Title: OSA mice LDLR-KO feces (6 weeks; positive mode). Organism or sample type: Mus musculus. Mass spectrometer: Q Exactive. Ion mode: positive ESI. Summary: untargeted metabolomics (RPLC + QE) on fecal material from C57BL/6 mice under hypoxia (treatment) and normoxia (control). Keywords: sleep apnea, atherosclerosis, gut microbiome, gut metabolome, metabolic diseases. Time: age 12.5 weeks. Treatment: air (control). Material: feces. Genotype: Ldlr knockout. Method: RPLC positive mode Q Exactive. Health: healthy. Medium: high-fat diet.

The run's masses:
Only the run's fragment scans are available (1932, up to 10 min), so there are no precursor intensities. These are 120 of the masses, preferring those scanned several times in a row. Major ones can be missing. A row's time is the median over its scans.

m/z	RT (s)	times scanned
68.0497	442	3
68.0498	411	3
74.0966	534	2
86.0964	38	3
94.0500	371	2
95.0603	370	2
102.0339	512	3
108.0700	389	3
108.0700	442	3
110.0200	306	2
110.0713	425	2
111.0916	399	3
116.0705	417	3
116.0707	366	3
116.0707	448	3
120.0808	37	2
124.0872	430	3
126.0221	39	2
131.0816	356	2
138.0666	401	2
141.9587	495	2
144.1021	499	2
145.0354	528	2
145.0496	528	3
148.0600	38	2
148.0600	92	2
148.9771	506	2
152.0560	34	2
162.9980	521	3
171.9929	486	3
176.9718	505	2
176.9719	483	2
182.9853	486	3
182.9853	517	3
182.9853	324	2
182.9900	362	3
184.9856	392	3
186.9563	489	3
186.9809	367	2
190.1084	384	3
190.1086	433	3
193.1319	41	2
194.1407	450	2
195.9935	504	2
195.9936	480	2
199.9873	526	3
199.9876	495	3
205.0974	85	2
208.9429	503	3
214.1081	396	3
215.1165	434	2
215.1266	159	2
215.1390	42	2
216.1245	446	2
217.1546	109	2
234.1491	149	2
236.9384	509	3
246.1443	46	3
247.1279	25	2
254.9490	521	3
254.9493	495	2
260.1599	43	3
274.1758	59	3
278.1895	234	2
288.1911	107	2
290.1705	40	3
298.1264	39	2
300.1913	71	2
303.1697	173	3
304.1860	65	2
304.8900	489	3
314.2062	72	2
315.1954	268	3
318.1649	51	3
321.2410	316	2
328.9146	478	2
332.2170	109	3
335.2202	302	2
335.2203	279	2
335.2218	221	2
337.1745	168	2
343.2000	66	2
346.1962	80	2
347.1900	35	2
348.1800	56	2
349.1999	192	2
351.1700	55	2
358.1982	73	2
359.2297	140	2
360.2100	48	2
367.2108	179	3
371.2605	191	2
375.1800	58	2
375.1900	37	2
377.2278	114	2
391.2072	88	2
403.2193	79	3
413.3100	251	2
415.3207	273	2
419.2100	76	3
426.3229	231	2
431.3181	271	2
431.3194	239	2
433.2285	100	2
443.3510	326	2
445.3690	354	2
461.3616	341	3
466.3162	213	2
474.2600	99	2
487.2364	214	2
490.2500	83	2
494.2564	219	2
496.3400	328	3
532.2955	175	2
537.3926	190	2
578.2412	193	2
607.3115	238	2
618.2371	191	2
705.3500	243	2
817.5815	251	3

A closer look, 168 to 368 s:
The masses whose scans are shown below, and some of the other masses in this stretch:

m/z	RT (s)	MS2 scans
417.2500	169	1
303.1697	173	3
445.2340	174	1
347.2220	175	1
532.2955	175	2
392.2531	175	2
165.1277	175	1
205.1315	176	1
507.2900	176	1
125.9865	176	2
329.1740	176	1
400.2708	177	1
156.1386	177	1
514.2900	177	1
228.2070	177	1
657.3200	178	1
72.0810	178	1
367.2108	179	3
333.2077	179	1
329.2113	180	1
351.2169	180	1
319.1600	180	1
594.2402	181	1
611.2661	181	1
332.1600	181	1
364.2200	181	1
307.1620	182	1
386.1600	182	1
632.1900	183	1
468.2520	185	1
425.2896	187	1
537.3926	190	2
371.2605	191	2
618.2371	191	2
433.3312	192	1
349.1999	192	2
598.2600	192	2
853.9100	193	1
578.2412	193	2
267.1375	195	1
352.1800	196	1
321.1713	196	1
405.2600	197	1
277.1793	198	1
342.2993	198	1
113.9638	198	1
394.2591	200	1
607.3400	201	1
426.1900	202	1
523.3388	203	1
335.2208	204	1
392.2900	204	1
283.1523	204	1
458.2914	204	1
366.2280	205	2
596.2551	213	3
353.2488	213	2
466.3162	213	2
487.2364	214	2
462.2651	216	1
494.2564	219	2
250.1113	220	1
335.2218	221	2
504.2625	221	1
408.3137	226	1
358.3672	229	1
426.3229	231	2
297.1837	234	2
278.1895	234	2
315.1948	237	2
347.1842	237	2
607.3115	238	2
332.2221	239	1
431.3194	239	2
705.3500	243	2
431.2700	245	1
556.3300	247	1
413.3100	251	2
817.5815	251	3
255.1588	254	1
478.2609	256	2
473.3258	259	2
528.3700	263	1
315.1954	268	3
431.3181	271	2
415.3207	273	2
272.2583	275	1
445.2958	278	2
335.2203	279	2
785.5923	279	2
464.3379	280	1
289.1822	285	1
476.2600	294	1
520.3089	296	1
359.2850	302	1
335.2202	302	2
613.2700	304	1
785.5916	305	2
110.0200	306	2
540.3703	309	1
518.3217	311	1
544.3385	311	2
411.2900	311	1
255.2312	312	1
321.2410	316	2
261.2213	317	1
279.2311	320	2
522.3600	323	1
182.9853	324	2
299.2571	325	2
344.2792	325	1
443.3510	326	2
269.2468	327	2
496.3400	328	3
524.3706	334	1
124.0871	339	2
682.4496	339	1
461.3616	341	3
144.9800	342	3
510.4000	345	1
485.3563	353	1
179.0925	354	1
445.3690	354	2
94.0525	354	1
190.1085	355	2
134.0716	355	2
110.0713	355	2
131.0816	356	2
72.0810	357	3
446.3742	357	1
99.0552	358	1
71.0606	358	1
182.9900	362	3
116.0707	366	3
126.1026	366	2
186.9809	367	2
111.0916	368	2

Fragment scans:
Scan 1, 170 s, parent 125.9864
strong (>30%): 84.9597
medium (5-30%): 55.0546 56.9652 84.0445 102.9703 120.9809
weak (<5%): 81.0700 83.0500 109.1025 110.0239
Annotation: Reads as calcium adduct ion (CaC3H4NO2+).

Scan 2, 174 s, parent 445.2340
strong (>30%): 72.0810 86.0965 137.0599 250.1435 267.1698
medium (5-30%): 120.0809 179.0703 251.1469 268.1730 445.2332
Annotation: Tentatively JBIR-94, COc1cc(CCC(=O)NCCCCNC(=O)CCc2ccc(O)c(OC)c2)ccc1O (C24H32N2O6, [M+H]+). Likely class: Phenols.
Structure candidates for C24H32N2O6 [M+H]+, most likely first: JBIR-94, COc1cc(CCC(=O)NCCCCNC(=O)CCc2ccc(O)c(OC)c2)ccc1O (0.62); COc1ccc(CCC(=O)NCCCCNC(=O)CCc2ccc(OC)c(O)c2)cc1O (in silico) (0.03); other (0.35)
Peak formulas, by exact mass: 72.0810: C4H10N+; 86.0965: C5H12N+; 120.0809: C8H10N+; 137.0599: C8H9O2+; 179.0703: C10H11O3+; 250.1435: C14H20NO3+; 267.1698: C14H23N2O3+; 445.2332: C24H33N2O6+ precursor

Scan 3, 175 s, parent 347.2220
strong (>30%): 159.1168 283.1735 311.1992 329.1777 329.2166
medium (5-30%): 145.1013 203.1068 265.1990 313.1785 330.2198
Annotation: C21H31O4+; most likely C21H30O4 as [M+H]+. No structure assigned.
Peak formulas, by exact mass: 145.1013: C11H13+; 159.1168: C12H15+; 203.1068: C13H15O2+; 311.1992: C21H27O2+; 313.1785: C20H25O3+

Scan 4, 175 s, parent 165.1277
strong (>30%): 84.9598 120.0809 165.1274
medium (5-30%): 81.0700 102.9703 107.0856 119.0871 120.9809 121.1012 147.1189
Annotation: Neutral losses: C2H6O to 119.0871. By mass alone: 121.1012 C9H13+, 120.0809 C8H10N+, 107.0856 C8H11+, 81.0700 C6H9+.

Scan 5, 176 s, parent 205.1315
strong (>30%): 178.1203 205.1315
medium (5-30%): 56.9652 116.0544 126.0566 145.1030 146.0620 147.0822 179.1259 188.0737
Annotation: Best ion formula, uncertain: C10H18N2NaO+. This scan alone may not settle the call.

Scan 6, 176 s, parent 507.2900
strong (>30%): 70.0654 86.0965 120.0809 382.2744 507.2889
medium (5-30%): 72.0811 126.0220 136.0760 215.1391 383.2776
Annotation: By mass alone: 120.0809 C8H10N+, 86.0965 C5H12N+, 72.0811 C4H10N+, 70.0654 C4H8N+.

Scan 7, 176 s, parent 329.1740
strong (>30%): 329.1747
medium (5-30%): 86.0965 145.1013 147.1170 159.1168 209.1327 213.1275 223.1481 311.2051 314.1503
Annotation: By mass alone: 159.1168 C12H15+, 147.1170 C11H15+, 145.1013 C11H13+, 86.0965 C5H12N+.

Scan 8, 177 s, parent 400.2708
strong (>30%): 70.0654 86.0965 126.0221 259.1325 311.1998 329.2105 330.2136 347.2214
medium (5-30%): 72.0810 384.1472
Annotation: By mass alone: 86.0965 C5H12N+, 72.0810 C4H10N+, 70.0654 C4H8N+.

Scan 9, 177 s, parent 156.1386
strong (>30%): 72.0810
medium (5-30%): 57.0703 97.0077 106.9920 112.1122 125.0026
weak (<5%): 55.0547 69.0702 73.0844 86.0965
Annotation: C9H18NO+; most likely C9H17NO as [M+H]+. No structure assigned.
Peak formulas, by exact mass: 57.0703: C4H9+; 72.0810: C4H10N+; 86.0965: C5H12N+; 112.1122: C7H14N+

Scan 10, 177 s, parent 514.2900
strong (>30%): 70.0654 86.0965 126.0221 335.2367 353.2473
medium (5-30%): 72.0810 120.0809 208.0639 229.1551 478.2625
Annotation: By mass alone: 120.0809 C8H10N+, 86.0965 C5H12N+, 72.0810 C4H10N+, 70.0654 C4H8N+.

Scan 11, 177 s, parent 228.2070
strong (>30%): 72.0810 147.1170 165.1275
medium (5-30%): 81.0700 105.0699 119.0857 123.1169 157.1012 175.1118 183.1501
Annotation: Best ion formula, uncertain: C12H26N3O+. This spectrum alone may not be enough to confirm it.

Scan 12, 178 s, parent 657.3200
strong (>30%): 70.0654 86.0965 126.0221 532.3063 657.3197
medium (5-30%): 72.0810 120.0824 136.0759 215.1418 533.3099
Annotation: By mass alone: 86.0965 C5H12N+, 72.0810 C4H10N+, 70.0654 C4H8N+.

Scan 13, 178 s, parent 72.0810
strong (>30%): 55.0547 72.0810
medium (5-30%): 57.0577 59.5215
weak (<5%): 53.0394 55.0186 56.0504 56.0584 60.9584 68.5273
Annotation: C4H10N+; most likely C4H9N as [M+H]+. No structure assigned.
Structure candidates, most likely first: Pyrrolidine, C1CCNC1 as [M+H]+ (0.24); 1-amino-2-methylpropan-2-ol, CC(C)(O)CN as [M+H-H2O]+ (0.05); other (0.71)
Peak formulas, by exact mass: 55.0547: C4H7+; 56.0504: C3H6N+; 72.0810: C4H10N+ precursor

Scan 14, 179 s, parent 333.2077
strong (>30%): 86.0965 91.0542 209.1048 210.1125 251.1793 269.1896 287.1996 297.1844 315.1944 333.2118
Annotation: By mass alone: 91.0542 C7H7+, 86.0965 C5H12N+.

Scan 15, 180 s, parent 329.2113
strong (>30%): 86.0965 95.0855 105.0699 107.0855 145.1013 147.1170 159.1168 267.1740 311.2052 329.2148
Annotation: Comes out with scan 3, and the two masses fit one molecule, C21H30O4, as [M+H]+ there and [M+H-H2O]+ here. Without that clue: By mass alone: 159.1168 C12H15+, 147.1170 C11H15+, 145.1013 C11H13+, 107.0855 C8H11+, 105.0699 C8H9+, 95.0855 C7H11+, 86.0965 C5H12N+.

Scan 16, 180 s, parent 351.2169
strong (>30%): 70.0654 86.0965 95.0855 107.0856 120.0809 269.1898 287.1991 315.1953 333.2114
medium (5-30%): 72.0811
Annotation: Neutral losses: 2 H2O to 315.1953. By mass alone: 120.0809 C8H10N+, 107.0856 C8H11+, 95.0855 C7H11+, 86.0965 C5H12N+, 72.0811 C4H10N+, 70.0654 C4H8N+.

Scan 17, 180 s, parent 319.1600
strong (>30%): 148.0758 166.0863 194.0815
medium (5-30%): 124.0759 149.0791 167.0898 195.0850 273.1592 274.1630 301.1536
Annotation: Best ion formula, uncertain: C12H23N4O6+. This spectrum alone may not be enough to confirm it.
Structure candidates for C12H22N4O6 [M+H]+, most likely first: Imidazolone A, NC(CCCN=C1NC(=O)C(CC(O)C(O)CO)N1)C(=O)O (0.17); NC1=NC(CC(O)C(O)CO)C(=O)N1CCCC(N)C(=O)O (0.05); N=C1NC(=O)C(CC(O)C(O)CO)N1CCCC(N)C(=O)O (0.04); other (0.74)
Peak formulas, by exact mass: 124.0759: C7H10NO+; 148.0758: C9H10NO+; 166.0863: C9H12NO2+; 194.0815: C10H12NO3+

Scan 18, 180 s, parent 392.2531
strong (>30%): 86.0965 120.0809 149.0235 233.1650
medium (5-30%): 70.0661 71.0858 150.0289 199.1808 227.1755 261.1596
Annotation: C21H34N3O4+; most likely C21H33N3O4 as [M+H]+. No structure assigned.
Structure candidates for C21H33N3O4 [M+H]+, most likely first: Ile-Phe-Ile, CCC(C)C(N)C(=O)NC(Cc1ccccc1)C(=O)NC(C(=O)O)C(C)CC (0.09); Leu-Phe-Ile, CCC(C)C(NC(=O)C(Cc1ccccc1)NC(=O)C(N)CC(C)C)C(=O)O (0.07); Leu-Phe-Leu, CC(C)CC(N)C(=O)NC(Cc1ccccc1)C(=O)NC(CC(C)C)C(=O)O (0.05); Ile-Phe-Leu, CCC(C)C(N)C(=O)NC(Cc1ccccc1)C(=O)NC(CC(C)C)C(=O)O (0.03); other (0.76)
Peak formulas, by exact mass: 70.0661: C4H8N+; 71.0858: C5H11+; 86.0965: C5H12N+; 120.0809: C8H10N+; 149.0235: C8H5O3+; 199.1808: C11H23N2O+; 227.1755: C12H23N2O2+; 233.1650: C14H21N2O+; 261.1596: C15H21N2O2+

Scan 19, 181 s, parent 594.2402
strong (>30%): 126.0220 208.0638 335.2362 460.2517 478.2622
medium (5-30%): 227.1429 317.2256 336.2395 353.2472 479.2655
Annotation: C26H44NO10S2+; most likely C26H43NO10S2 as [M+H]+. No structure assigned. Likely class: Steroids and steroid derivatives.
Peak formulas, by exact mass: 126.0220: C2H8NO3S+; 208.0638: C7H14NO4S+; 227.1429: C16H19O+; 317.2256: C24H29+; 335.2362: C24H31O+; 353.2472: C24H33O2+

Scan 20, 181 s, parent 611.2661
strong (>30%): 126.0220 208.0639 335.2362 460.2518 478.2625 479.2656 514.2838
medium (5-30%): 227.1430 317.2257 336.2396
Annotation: Appears at about the same time as scan 19, and the two masses fit one molecule, C26H43NO10S2, as [M+H]+ there and [M+NH4]+ here. So this ion is probably C26H47N2O10S2+.
Peak formulas, by exact mass: 126.0220: C2H8NO3S+; 208.0639: C7H14NO4S+; 227.1430: C16H19O+; 514.2838: C26H44NO7S+

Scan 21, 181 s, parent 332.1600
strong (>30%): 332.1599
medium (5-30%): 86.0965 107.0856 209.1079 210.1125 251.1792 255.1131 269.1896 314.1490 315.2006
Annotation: C17H22N3O4+; most likely C17H21N3O4 as [M+H]+. No structure assigned. This scan alone may not settle the call.
Structure candidates for C17H18N2O4 [M+NH4]+, most likely first: DMCM, CCc1c(C(=O)OC)ncc2[nH]c3cc(OC)c(OC)cc3c12 (0.15); other (0.85)
Peak formulas, by exact mass: 86.0965: C5H12N+; 107.0856: C8H11+; 209.1079: C14H13N2+; 210.1125: C11H16NO3+; 255.1131: C15H15N2O2+; 314.1490: C17H20N3O3+; 332.1599: C17H22N3O4+ precursor

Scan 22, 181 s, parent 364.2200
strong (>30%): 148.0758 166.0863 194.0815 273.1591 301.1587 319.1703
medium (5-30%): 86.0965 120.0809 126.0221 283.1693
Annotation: By mass alone: 120.0809 C8H10N+, 86.0965 C5H12N+.

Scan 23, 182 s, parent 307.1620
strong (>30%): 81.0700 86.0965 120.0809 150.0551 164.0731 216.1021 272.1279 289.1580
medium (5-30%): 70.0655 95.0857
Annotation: By mass alone: 120.0809 C8H10N+, 95.0857 C7H11+, 86.0965 C5H12N+, 81.0700 C6H9+, 70.0655 C4H8N+.

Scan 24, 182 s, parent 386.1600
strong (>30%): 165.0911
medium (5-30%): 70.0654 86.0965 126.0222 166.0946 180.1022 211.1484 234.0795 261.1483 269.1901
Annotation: Tentatively alpha-CEHC taurine, Cc1c(C)c2c(c(C)c1O)CCC(C)(CCC(=O)NCCS(=O)(=O)O)O2 (C18H27NO6S, [M+H]+).
Structure candidates for C18H27NO6S [M+H]+, most likely first: alpha-CEHC taurine, Cc1c(C)c2c(c(C)c1O)CCC(C)(CCC(=O)NCCS(=O)(=O)O)O2 (0.65); other (0.35)
Peak formulas, by exact mass: 70.0654: C4H8N+; 86.0965: C5H12N+; 126.0222: C2H8NO3S+; 165.0911: C10H13O2+; 180.1022: C10H14NO2+; 211.1484: C16H19+; 234.0795: C9H16NO4S+; 261.1483: C16H21O3+

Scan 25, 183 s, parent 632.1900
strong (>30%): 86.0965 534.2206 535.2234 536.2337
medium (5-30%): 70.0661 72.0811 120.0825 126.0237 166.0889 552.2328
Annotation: Neutral losses: SO3 to 552.2328. By mass alone: 86.0965 C5H12N+, 72.0811 C4H10N+, 70.0661 C4H8N+.

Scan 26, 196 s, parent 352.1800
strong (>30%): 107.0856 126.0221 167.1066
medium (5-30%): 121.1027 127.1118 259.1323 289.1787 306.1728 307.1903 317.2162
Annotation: C15H30NO6S+; most likely C15H29NO6S as [M+H]+. No structure assigned.
Structure candidates for C15H29NO6S [M+H]+, most likely first: O=C(O)CCCCCCCCCCCC(=O)NCCS(=O)(=O)O (in silico) (0.16); other (0.84)
Peak formulas, by exact mass: 107.0856: C8H11+; 126.0221: C2H8NO3S+; 127.1118: C8H15O+; 167.1066: C10H15O2+; 306.1728: C14H28NO4S+

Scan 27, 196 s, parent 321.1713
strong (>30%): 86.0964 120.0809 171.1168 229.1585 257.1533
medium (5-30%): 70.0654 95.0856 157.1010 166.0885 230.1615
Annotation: By mass alone: 171.1168 C13H15+, 157.1010 C12H13+, 120.0809 C8H10N+, 95.0856 C7H11+, 86.0964 C5H12N+, 70.0654 C4H8N+. Tentative formulas, best first: C17H26N2O2P+, score 0.23.

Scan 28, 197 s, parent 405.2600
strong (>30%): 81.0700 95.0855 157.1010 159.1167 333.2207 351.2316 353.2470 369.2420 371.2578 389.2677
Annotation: By mass alone: 159.1167 C12H15+, 157.1010 C12H13+, 95.0855 C7H11+, 81.0700 C6H9+.

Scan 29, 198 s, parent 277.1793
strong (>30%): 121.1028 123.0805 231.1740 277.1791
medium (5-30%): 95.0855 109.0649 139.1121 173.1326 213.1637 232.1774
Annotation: Tentatively 13-Keto-8(14)-Podocarpen-18-oic acid, CC1(C(=O)O)CCCC2(C)C3CCC(=O)C=C3CCC12 (C17H24O3, [M+H]+).
Structure candidates for C17H24O3 [M+H]+, most likely first: 13-Keto-8(14)-Podocarpen-18-oic acid, CC1(C(=O)O)CCCC2(C)C3CCC(=O)C=C3CCC12 (0.61); CC1(C(=O)O)CCC2C(CCC3=CC(=O)CCC32C)C1 (0.04); CC(C)=C1CC(C)(C(=O)O)C23CCCC12CC(=O)CC3 (0.03); other (0.32)
Peak formulas, by exact mass: 95.0855: C7H11+; 109.0649: C7H9O+; 123.0805: C8H11O+; 139.1121: C9H15O+; 173.1326: C13H17+; 213.1637: C16H21+; 231.1740: C16H23O+; 277.1791: C17H25O3+ precursor

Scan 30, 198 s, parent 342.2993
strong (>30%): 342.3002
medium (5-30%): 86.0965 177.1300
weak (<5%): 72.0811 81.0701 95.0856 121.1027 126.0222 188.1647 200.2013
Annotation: Best ion formula, uncertain: C20H40NO3+.
Peak formulas, by exact mass: 72.0811: C4H10N+; 81.0701: C6H9+; 86.0965: C5H12N+; 95.0856: C7H11+; 188.1647: C10H22NO2+; 200.2013: C12H26NO+; 342.3002: C20H40NO3+ precursor

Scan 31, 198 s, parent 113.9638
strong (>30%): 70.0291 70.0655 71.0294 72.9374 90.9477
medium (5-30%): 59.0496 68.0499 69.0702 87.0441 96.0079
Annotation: Reads as iron adduct ion (FeC2H4NO+).

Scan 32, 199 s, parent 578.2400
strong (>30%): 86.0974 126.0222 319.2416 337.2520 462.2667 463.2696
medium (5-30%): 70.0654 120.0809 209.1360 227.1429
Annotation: [M+H-H2O]+ of C26H45NO10S2; a weak lead is 3-Sulfocholyltaurine, CC(CCC(=O)NCCS(=O)(=O)O)C1CCC2C3C(O)CC4CC(OS(=O)(=O)O)CCC4(C)C3CC(O)C12C or something close to it. Likely class: Steroids and steroid derivatives.
Structure candidates, most likely first: 3-Sulfocholyltaurine, CC(CCC(=O)NCCS(=O)(=O)O)C1CCC2C3C(O)CC4CC(OS(=O)(=O)O)CCC4(C)C3CC(O)C12C as [M+H-H2O]+ (0.20); CC(CCC(=O)NCCS(=O)(=O)O)C1CCC2C3C(OS(=O)(=O)O)CC4CC(O)CCC4(C)C3CC(O)C12C as [M+H-H2O]+ (0.07); CC(CCC(=O)NCCS(=O)(=O)O)C1CCC2C3C(O)C=C4CC(OS(=O)(=O)O)CCC4(C)C3CCC12C as [M+H]+ (0.06); other (0.67)
Peak formulas, by exact mass: 70.0654: C4H8N+; 86.0974: C5H12N+; 120.0809: C8H10N+; 126.0222: C2H8NO3S+; 209.1360: C13H21S+; 227.1429: C16H19O+; 319.2416: C24H31+; 337.2520: C24H33O+; 462.2667: C22H40NO9+

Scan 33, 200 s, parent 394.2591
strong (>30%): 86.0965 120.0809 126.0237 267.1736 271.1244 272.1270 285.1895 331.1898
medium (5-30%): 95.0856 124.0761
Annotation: Best ion formula, uncertain: C22H36NO5+. This scan alone may not settle the call.
Peak formulas, by exact mass: 95.0856: C7H11+; 267.1736: C19H23O+; 331.1898: C20H27O4+

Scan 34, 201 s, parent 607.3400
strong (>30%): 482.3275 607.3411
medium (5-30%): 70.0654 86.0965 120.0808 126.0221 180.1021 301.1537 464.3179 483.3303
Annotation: By mass alone: 120.0808 C8H10N+, 86.0965 C5H12N+, 70.0654 C4H8N+.

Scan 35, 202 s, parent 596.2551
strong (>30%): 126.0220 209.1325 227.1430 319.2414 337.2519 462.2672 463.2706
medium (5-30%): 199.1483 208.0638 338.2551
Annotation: [M+H]+ of C26H45NO10S2; a weak lead is 3-Sulfocholyltaurine, CC(CCC(=O)NCCS(=O)(=O)O)C1CCC2C3C(O)CC4CC(OS(=O)(=O)O)CCC4(C)C3CC(O)C12C or something close to it.
Structure candidates for C26H45NO10S2 [M+H]+, most likely first: 3-Sulfocholyltaurine, CC(CCC(=O)NCCS(=O)(=O)O)C1CCC2C3C(O)CC4CC(OS(=O)(=O)O)CCC4(C)C3CC(O)C12C (0.40); CC(CCC(=O)NCCS(=O)(=O)O)C1CCC2C3C(OS(=O)(=O)O)CC4CC(O)CCC4(C)C3CC(O)C12C (0.13); CC(CCC(=O)NCCS(=O)(=O)O)C1CCC2C3C(OS(=O)(=O)O)C(O)C4CC(O)CCC4(C)C3CCC12C (0.06); other (0.41)
Peak formulas, by exact mass: 126.0220: C2H8NO3S+; 199.1483: C15H19+; 208.0638: C7H14NO4S+; 209.1325: C16H17+; 227.1430: C16H19O+; 319.2414: C24H31+; 337.2519: C24H33O+

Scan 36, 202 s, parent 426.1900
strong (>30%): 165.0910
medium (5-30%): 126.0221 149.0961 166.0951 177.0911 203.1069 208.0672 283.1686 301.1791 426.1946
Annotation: Unknown.

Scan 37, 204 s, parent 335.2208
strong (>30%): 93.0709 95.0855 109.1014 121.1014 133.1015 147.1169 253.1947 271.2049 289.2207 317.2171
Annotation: Neutral losses: CH2O2 + H2O to 271.2049. By mass alone: 147.1169 C11H15+, 133.1015 C10H13+, 121.1014 C9H13+, 109.1014 C8H13+, 95.0855 C7H11+, 93.0709 C7H9+.

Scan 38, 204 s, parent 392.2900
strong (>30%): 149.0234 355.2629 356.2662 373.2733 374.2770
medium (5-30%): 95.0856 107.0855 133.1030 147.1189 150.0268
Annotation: By mass alone: 107.0855 C8H11+, 95.0856 C7H11+.

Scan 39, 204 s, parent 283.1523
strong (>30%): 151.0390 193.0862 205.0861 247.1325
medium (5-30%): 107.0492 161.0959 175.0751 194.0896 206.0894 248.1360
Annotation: C15H23O5+; most likely C15H22O5 as [M+H]+. No structure assigned.
Peak formulas, by exact mass: 107.0492: C7H7O+; 151.0390: C8H7O3+; 161.0959: C11H13O+; 193.0862: C11H13O3+; 205.0861: C12H13O3+; 247.1325: C15H19O3+

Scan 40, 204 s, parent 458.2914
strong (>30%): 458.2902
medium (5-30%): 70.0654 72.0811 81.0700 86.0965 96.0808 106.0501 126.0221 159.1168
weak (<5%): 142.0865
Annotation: Best ion formula, uncertain: C27H40NO5+. This scan alone may not settle the call.
Peak formulas, by exact mass: 70.0654: C4H8N+; 72.0811: C4H10N+; 81.0700: C6H9+; 86.0965: C5H12N+; 96.0808: C6H10N+; 106.0501: C3H8NO3+; 142.0865: C7H12NO2+; 159.1168: C12H15+; 458.2902: C27H40NO5+ precursor

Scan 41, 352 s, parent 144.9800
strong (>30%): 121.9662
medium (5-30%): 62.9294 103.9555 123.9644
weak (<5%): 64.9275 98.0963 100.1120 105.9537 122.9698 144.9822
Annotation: Likely inorganic or metal-containing ion.

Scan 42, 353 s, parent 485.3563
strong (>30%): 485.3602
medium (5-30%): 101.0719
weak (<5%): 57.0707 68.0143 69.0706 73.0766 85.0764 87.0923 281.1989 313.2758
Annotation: By mass alone: 101.0719 C4H9N2O+, 87.0923 C4H11N2+, 85.0764 C4H9N2+, 73.0766 C3H9N2+, 69.0706 C5H9+, 68.0143 C3H2NO+, 57.0707 C4H9+. Tentative formulas, best first: C26H49N2O6+, score 0.13.

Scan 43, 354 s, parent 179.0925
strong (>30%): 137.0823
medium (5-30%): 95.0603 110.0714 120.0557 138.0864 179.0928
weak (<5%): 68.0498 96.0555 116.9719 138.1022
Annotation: C8H11N4O+; most likely C8H10N4O as [M+H]+. No structure assigned.
Peak formulas, by exact mass: 68.0498: C4H6N+; 95.0603: C5H7N2+; 96.0555: C4H6N3+; 110.0714: C5H8N3+; 120.0557: C6H6N3+; 137.0823: C6H9N4+; 179.0928: C8H11N4O+ precursor

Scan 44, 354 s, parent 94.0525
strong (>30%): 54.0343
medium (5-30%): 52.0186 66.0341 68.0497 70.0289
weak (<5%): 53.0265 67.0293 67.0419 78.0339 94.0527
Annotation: By mass alone: 66.0341 C4H4N+, 54.0343 C3H4N+, 52.0186 C3H2N+.

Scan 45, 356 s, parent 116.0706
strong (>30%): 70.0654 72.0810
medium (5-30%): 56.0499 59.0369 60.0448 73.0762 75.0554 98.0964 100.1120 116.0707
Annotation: [M+H]+ of C5H9NO2, probably Proline, O=C(O)C1CCCN1. Likely class: Carboxylic acids and derivatives.
Structure candidates for C5H9NO2 [M+H]+, most likely first: Proline, O=C(O)C1CCCN1 (0.71); 2-(prop-1-enylamino)acetic acid, CC=CNCC(=O)O (0.05); other (0.24)
Peak formulas, by exact mass: 56.0499: C3H6N+; 60.0448: C2H6NO+; 70.0654: C4H8N+ pyrrolinium (proline/pyrrolidine immonium); 72.0810: C4H10N+; 116.0707: C5H10NO2+ precursor

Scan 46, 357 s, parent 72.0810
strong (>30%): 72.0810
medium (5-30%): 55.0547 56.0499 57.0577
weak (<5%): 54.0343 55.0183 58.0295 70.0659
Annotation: C4H10N+; most likely C4H9N as [M+H]+. No structure assigned.
Structure candidates for C4H9N [M+H]+, most likely first: Pyrrolidine, C1CCNC1 (0.26); 3-Buten-1-amine, C=CCCN (0.08); cyclopropyl(methanidyl)azanium, [CH2-][NH2+]C1CC1 (0.03); other (0.63)
Peak formulas, by exact mass: 55.0547: C4H7+; 56.0499: C3H6N+; 72.0810: C4H10N+ precursor

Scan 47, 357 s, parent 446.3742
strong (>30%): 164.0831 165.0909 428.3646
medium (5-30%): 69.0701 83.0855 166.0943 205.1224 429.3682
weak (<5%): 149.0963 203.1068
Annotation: Neutral losses: H2O to 428.3646. Tentative formulas, best first: C27H48N3O2+, score 0.90. Top candidate: [M+H]+ of C27H47N3O2. Under C27H48N3O2+: fragment formulas: 428.3646 C27H46N3O+, 205.1224 C13H17O2+, 165.0909 C10H13O2+, 83.0855 C6H11+, 69.0701 C5H9+.

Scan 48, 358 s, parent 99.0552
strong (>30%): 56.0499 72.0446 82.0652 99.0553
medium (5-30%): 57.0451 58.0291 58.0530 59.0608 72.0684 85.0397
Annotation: C4H7N2O+; most likely C4H6N2O as [M+H]+. No structure assigned.
Peak formulas, by exact mass: 56.0499: C3H6N+; 57.0451: C2H5N2+; 58.0291: C2H4NO+; 72.0446: C3H6NO+; 85.0397: C3H5N2O+; 99.0553: C4H7N2O+ precursor

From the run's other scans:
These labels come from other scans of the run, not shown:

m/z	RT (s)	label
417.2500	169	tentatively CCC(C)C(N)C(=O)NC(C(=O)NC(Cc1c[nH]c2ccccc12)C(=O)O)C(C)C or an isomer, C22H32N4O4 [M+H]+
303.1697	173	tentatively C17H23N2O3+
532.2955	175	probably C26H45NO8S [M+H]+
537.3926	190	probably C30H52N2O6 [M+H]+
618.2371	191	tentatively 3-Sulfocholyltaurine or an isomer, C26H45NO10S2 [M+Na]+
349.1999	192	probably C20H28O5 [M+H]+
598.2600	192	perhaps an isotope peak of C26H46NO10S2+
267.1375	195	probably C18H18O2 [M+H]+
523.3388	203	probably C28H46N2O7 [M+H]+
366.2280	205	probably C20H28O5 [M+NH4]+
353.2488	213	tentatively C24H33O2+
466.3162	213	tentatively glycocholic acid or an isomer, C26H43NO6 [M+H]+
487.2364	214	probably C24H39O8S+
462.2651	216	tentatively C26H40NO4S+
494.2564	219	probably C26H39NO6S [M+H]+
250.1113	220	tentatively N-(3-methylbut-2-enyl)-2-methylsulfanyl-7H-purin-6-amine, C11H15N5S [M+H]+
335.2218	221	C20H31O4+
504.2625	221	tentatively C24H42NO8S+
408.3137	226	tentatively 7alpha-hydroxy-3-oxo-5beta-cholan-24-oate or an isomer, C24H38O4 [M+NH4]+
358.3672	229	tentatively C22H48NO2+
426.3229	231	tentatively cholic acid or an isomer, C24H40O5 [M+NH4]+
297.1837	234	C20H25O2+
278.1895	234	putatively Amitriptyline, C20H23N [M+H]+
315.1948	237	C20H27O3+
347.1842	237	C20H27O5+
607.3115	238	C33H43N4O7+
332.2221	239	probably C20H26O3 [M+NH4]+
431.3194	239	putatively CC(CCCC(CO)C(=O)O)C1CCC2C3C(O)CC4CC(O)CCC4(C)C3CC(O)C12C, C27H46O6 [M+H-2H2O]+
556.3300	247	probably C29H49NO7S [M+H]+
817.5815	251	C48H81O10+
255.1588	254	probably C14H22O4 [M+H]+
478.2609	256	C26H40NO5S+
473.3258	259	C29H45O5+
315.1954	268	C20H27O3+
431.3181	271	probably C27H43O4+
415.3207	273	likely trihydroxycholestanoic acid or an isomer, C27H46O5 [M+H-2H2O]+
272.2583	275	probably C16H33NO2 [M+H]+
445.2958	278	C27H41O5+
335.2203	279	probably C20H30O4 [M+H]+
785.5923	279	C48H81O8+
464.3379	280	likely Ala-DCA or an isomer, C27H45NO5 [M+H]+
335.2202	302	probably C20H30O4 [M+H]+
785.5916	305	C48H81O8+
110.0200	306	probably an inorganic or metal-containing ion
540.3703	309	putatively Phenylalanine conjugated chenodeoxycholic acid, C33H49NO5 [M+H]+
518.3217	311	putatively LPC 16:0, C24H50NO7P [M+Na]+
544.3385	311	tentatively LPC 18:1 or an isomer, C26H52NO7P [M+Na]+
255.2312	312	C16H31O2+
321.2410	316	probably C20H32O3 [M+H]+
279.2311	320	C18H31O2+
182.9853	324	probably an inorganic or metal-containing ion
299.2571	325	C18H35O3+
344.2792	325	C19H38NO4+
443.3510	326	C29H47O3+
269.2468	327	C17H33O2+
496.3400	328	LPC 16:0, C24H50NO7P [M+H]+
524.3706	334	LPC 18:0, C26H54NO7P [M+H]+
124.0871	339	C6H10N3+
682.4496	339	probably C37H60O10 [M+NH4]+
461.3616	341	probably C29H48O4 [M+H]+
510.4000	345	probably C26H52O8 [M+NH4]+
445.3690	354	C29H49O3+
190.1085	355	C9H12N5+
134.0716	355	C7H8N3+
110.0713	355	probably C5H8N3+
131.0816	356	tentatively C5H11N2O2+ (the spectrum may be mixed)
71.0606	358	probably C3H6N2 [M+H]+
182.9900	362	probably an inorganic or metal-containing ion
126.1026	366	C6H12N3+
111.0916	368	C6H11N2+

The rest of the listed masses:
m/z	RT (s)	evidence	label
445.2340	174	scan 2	tentatively JBIR-94, C24H32N2O6 [M+H]+
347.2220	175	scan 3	probably C21H30O4 [M+H]+
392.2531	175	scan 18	probably C21H33N3O4 [M+H]+
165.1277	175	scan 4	not assigned
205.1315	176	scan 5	tentatively C10H18N2NaO+
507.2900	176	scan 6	not assigned
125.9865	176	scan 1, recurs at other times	probably a calcium adduct ion (perhaps background, or a peak's tail)
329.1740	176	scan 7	not assigned
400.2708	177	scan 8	not assigned
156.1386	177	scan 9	probably C9H17NO [M+H]+
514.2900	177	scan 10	not assigned
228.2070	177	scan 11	tentatively C12H26N3O+
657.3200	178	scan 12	not assigned
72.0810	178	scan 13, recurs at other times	probably C4H9N [M+H]+ (perhaps background, or a peak's tail)
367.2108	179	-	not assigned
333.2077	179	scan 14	not assigned
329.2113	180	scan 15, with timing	probably [M+H-H2O]+ of the molecule that gives 347.2220 (C21H30O4)
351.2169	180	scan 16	not assigned
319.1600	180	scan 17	tentatively C12H23N4O6+
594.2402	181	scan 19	probably C26H43NO10S2 [M+H]+
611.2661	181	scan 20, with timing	probably [M+NH4]+ of the molecule that gives 594.2402 (C26H43NO10S2)
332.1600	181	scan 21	probably C17H21N3O4 [M+H]+
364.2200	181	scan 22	not assigned
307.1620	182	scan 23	not assigned
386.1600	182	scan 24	tentatively alpha-CEHC taurine, C18H27NO6S [M+H]+
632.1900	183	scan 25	not assigned
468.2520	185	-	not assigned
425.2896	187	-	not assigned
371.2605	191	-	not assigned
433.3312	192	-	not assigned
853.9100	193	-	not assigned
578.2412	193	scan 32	tentatively 3-Sulfocholyltaurine or an isomer, C26H45NO10S2 [M+H-H2O]+
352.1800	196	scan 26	probably C15H29NO6S [M+H]+
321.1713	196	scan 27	not assigned
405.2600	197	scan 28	not assigned
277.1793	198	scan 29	tentatively 13-Keto-8(14)-Podocarpen-18-oic acid, C17H24O3 [M+H]+
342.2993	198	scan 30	tentatively C20H40NO3+
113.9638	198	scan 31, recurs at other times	probably an iron adduct ion (perhaps background, or a peak's tail)
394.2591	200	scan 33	tentatively C22H36NO5+
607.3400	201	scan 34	not assigned
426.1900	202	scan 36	not assigned
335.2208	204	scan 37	not assigned
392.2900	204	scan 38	not assigned
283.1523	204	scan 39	probably C15H22O5 [M+H]+
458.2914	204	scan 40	tentatively C27H40NO5+
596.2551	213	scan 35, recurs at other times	tentatively 3-Sulfocholyltaurine or an isomer, C26H45NO10S2 [M+H]+ (perhaps background, or a peak's tail)
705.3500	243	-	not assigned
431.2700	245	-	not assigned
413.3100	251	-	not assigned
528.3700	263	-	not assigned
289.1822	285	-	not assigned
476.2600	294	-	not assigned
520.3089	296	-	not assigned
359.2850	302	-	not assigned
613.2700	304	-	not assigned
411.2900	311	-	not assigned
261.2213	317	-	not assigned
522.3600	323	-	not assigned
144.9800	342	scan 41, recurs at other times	probably an inorganic or metal-containing ion (perhaps background, or a peak's tail)
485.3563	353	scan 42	not assigned
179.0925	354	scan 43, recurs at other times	probably C8H10N4O [M+H]+ (perhaps background, or a peak's tail)
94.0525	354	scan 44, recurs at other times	not assigned (perhaps background, or a peak's tail)
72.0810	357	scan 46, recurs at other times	probably C4H9N [M+H]+ (perhaps background, or a peak's tail)
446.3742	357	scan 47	not assigned
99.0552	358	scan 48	probably C4H6N2O [M+H]+
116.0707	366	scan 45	likely Proline, C5H9NO2 [M+H]+
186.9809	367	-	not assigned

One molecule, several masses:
- At 175 s, 2 masses probably come from one molecule, C21H30O4: 347.2220 [M+H]+ and 329.2113 [M+H-H2O]+.
- At 181 s, 2 masses probably come from one molecule, C26H43NO10S2: 594.2402 [M+H]+ and 611.2661 [M+NH4]+.